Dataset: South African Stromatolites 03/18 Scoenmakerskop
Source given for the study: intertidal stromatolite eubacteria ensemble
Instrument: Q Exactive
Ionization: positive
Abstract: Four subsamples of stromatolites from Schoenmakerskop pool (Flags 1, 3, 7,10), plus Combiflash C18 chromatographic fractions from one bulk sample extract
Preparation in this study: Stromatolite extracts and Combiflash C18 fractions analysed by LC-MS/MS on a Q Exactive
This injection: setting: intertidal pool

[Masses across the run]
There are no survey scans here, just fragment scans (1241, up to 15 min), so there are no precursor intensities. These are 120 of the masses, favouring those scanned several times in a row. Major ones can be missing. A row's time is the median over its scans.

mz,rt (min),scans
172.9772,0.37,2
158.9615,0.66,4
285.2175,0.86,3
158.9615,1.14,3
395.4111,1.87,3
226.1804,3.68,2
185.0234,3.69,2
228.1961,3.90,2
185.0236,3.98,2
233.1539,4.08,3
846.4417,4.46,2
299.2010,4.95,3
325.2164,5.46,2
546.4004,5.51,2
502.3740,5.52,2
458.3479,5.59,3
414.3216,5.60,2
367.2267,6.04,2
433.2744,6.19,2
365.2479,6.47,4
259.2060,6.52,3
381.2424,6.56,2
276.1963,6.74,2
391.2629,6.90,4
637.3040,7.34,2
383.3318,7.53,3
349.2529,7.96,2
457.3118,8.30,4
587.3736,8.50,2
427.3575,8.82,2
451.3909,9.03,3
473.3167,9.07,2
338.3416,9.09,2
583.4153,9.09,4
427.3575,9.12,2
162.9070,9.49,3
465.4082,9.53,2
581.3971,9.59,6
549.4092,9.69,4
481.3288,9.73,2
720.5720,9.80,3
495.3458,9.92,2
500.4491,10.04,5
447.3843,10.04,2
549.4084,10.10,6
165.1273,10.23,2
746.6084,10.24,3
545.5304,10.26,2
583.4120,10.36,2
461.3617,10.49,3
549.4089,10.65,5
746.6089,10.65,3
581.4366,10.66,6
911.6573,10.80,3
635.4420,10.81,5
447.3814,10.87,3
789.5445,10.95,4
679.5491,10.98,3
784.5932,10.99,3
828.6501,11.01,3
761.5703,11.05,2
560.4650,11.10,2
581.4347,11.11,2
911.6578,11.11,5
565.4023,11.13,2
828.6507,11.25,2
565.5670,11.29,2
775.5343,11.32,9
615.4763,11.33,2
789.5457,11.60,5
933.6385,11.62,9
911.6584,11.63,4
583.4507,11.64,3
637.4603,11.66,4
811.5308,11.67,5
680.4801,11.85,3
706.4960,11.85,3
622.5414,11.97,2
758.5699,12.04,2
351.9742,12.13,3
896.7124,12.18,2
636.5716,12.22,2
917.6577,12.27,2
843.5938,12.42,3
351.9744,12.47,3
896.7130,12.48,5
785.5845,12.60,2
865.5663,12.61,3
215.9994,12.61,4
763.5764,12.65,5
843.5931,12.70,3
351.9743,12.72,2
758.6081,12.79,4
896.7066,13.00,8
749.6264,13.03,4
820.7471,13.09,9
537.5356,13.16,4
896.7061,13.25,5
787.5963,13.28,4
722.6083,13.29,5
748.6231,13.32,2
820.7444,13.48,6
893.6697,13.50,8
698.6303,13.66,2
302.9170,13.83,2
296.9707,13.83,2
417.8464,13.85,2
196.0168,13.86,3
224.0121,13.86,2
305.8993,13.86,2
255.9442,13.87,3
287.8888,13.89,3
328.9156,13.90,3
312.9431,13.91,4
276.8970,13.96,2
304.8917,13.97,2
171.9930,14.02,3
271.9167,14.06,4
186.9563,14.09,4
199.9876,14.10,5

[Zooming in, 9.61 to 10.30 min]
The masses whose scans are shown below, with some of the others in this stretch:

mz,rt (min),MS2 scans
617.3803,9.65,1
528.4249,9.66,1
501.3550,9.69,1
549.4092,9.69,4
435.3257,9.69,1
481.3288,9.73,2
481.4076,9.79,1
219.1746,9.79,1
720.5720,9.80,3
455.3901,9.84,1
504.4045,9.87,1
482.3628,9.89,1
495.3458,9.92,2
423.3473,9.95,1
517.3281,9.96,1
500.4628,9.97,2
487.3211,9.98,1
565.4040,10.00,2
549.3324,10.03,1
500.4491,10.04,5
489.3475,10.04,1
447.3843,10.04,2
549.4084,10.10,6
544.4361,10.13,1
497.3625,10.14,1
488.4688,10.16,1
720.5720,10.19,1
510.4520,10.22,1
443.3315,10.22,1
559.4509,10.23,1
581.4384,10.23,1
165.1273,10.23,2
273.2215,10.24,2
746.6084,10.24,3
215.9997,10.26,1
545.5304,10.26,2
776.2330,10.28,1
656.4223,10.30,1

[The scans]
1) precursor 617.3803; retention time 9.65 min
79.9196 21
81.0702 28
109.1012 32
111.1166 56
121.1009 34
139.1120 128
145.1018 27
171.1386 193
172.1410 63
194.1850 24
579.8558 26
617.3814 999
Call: Best ion formula, uncertain: C37H54NaO6+. This ion alone may not settle the call.

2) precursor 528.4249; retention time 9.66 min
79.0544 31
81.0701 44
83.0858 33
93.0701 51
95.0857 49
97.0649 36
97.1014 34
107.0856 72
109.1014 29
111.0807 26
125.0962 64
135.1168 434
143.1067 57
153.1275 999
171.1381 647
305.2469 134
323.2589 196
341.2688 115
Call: By mass alone: 171.1381 C10H19O2+, 153.1275 C10H17O+, 135.1168 C10H15+, 125.0962 C8H13O+, 107.0856 C8H11+. Candidate ion formulas, none certain: C30H58NO6+, score 0.65. The first would be C30H54O6 as [M+NH4]+.

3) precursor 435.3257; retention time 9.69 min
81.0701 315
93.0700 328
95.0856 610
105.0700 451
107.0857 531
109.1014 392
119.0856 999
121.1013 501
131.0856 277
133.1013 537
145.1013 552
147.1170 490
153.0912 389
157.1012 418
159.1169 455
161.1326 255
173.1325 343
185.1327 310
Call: The ion is C30H43O2+. Likely class: Prenol lipids.

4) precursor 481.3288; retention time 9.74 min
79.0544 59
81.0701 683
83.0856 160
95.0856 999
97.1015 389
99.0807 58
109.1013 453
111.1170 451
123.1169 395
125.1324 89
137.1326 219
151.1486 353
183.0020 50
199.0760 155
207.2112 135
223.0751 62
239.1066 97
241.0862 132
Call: By mass alone: 123.1169 C9H15+, 111.1170 C8H15+, 109.1013 C8H13+, 95.0856 C7H11+, 81.0701 C6H9+. Candidate ion formulas, none certain: C26H45N2O6+, score 0.34; C24H50O7P+, score 0.25.

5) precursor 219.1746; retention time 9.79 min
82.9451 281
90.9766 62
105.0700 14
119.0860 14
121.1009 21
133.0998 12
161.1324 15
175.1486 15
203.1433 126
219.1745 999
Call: The ion is C15H23O+.

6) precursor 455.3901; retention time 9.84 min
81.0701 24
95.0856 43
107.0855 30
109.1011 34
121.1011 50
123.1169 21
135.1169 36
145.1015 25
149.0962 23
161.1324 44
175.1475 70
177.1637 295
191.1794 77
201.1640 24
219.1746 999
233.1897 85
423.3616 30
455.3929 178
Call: The ion is C31H51O2+. Likely class: Prenol lipids.

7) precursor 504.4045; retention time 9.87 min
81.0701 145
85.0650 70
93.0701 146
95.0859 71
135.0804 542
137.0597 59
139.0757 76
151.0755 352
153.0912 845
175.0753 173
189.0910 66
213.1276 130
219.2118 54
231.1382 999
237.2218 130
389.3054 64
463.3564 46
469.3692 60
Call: The ion is C31H54NO4+.

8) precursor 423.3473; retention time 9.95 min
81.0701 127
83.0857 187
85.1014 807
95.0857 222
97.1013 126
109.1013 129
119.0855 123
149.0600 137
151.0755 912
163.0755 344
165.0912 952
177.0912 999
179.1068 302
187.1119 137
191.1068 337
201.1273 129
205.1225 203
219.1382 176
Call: Best ion formula, uncertain: C26H47O4+.

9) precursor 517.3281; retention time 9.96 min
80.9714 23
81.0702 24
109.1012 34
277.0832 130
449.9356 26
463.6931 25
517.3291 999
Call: By mass alone: 109.1012 C8H13+, 81.0702 C6H9+. Candidate ion formulas, none certain: C29H45N2O6+, score 0.21.

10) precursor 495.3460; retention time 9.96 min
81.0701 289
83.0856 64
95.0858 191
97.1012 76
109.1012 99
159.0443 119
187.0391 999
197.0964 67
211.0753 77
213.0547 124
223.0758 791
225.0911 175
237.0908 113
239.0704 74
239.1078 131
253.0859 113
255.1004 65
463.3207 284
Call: Mass differences fit CH4O to 463.3207. By mass alone: 109.1012 C8H13+, 97.1012 C7H13+, 95.0858 C7H11+, 83.0856 C6H11+, 81.0701 C6H9+. Candidate ion formulas, none certain: C25H52O7P+, score 0.54; C32H47O4+, score 0.21. The first would be C25H51O7P as [M+H]+.

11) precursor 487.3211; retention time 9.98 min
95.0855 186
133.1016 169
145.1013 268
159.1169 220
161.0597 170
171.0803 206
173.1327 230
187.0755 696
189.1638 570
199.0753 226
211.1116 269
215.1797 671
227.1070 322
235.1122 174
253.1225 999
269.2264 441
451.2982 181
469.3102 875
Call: Mass differences fit H2O to 469.3102. By mass alone: 173.1327 C13H17+, 159.1169 C12H15+, 145.1013 C11H13+, 133.1016 C10H13+, 95.0855 C7H11+. Candidate ion formulas, none certain: C33H43O3+, score 0.71; C25H47N2O5S+, score 0.28. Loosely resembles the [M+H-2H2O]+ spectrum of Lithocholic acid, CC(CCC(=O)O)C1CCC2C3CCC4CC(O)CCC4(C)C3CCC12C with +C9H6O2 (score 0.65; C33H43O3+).

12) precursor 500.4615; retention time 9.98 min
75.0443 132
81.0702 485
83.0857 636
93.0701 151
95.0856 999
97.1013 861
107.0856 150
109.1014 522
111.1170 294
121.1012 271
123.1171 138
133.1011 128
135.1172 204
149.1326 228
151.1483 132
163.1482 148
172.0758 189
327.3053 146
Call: By mass alone: 109.1014 C8H13+, 97.1013 C7H13+, 95.0856 C7H11+, 83.0857 C6H11+, 81.0702 C6H9+.

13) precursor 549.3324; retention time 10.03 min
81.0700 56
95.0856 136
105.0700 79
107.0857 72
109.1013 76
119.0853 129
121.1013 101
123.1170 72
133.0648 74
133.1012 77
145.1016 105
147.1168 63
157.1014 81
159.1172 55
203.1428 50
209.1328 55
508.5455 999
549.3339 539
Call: By mass alone: 157.1014 C12H13+, 145.1016 C11H13+, 121.1013 C9H13+, 119.0853 C9H11+, 95.0856 C7H11+.

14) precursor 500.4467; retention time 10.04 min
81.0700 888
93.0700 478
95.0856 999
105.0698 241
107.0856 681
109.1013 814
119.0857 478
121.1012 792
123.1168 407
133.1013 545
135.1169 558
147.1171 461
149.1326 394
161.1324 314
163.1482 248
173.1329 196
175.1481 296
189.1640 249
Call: C33H58NO2+; most likely C33H54O2 as [M+NH4]+. No structure assigned. Likely class: Prenol lipids.

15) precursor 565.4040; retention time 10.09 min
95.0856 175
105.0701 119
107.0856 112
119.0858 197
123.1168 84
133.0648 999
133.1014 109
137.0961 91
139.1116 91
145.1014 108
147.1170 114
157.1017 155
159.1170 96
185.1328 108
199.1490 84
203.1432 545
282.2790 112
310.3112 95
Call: Canthaxanthin (Euglenanone), C40H52O2, [M+H]+, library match (level 2). SMILES CC(C=CC=C(C)C=CC1=C(C)C(=O)CCC1(C)C)=CC=CC=C(C)C=CC=C(C)C=CC1=C(C)C(=O)CCC1(C)C

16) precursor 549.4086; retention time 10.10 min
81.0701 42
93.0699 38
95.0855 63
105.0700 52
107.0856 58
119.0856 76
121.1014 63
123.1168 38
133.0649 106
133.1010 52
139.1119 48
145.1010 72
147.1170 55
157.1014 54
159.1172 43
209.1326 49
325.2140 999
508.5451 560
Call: By mass alone: 145.1010 C11H13+, 121.1014 C9H13+, 119.0856 C9H11+, 107.0856 C8H11+, 95.0855 C7H11+.

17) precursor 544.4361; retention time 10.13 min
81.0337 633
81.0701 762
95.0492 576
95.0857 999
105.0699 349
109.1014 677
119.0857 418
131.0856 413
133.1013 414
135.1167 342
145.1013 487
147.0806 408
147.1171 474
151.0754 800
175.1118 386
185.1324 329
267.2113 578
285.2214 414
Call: Best ion formula, uncertain: C34H58NO4+.

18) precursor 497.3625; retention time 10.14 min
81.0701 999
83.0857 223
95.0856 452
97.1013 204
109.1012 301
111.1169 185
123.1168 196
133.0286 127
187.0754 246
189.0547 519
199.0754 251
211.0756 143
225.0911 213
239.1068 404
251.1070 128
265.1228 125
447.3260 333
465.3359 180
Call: The ion is C32H49O4+. Likely class: Prenol lipids.

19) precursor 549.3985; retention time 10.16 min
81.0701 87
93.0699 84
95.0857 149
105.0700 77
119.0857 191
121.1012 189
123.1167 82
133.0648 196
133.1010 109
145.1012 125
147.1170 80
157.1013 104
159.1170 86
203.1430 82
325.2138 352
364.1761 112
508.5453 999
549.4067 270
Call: By mass alone: 145.1012 C11H13+, 133.1010 C10H13+, 121.1012 C9H13+, 119.0857 C9H11+, 95.0857 C7H11+.

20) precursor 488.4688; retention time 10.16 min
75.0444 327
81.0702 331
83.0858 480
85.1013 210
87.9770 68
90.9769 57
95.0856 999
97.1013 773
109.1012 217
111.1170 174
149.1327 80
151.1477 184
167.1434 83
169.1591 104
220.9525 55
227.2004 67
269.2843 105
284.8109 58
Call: By mass alone: 97.1013 C7H13+, 95.0856 C7H11+, 83.0858 C6H11+, 81.0702 C6H9+, 75.0444 C3H7O2+. Candidate ion formulas, none certain: C29H62NO4+, score 0.78.

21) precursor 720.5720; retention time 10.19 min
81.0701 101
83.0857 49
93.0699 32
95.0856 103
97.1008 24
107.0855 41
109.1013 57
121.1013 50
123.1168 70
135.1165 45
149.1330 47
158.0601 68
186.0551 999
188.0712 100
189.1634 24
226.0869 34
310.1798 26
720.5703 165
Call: Best ion formula, uncertain: C41H79NNaO7+.

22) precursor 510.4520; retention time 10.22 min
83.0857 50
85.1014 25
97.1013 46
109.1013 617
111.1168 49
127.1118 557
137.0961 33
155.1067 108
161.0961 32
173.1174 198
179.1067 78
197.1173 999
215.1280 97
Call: Level 4: C31H60NO4+.

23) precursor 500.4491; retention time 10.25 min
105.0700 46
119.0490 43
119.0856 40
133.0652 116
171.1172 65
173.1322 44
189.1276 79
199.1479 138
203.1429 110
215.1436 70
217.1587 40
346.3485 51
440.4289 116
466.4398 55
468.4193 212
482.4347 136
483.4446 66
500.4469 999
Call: Mass differences fit C2H4O2 to 440.4289. Best ion formula, uncertain: C33H58NO2+.

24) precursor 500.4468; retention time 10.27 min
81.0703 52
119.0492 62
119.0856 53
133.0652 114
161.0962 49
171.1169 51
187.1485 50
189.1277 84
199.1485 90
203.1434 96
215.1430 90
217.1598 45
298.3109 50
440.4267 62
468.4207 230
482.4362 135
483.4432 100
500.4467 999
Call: Best ion formula, uncertain: C33H58NO2+.

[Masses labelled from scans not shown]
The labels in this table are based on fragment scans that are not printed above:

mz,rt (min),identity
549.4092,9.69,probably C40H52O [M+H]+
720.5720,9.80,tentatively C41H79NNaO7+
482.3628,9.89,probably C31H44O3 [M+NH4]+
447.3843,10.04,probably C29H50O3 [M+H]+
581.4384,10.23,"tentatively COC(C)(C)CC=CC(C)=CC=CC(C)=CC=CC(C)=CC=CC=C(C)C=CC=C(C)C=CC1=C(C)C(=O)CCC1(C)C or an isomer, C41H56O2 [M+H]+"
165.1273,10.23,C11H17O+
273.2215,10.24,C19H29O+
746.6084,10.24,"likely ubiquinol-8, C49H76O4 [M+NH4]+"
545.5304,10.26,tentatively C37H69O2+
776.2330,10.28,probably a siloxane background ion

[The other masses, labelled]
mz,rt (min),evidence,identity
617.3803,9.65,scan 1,tentatively C37H54NaO6+
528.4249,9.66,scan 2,unknown
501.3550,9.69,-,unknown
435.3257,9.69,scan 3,C30H43O2+
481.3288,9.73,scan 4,unknown
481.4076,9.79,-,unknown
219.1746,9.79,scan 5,probably C15H23O+
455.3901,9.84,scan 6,C31H51O2+
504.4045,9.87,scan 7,C31H54NO4+
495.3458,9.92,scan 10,unknown
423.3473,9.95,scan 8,tentatively C26H47O4+
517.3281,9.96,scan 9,unknown
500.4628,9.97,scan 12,unknown
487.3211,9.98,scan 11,unknown
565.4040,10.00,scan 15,"putatively Canthaxanthin (Euglenanone), C40H52O2 [M+H]+"
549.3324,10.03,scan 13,unknown
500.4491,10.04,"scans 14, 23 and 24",probably C33H54O2 [M+NH4]+
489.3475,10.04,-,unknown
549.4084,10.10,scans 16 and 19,unknown
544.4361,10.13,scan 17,tentatively C34H58NO4+
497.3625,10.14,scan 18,C32H49O4+
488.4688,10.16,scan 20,unknown
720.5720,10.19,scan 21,tentatively C41H79NNaO7+
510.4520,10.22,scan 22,C31H60NO4+
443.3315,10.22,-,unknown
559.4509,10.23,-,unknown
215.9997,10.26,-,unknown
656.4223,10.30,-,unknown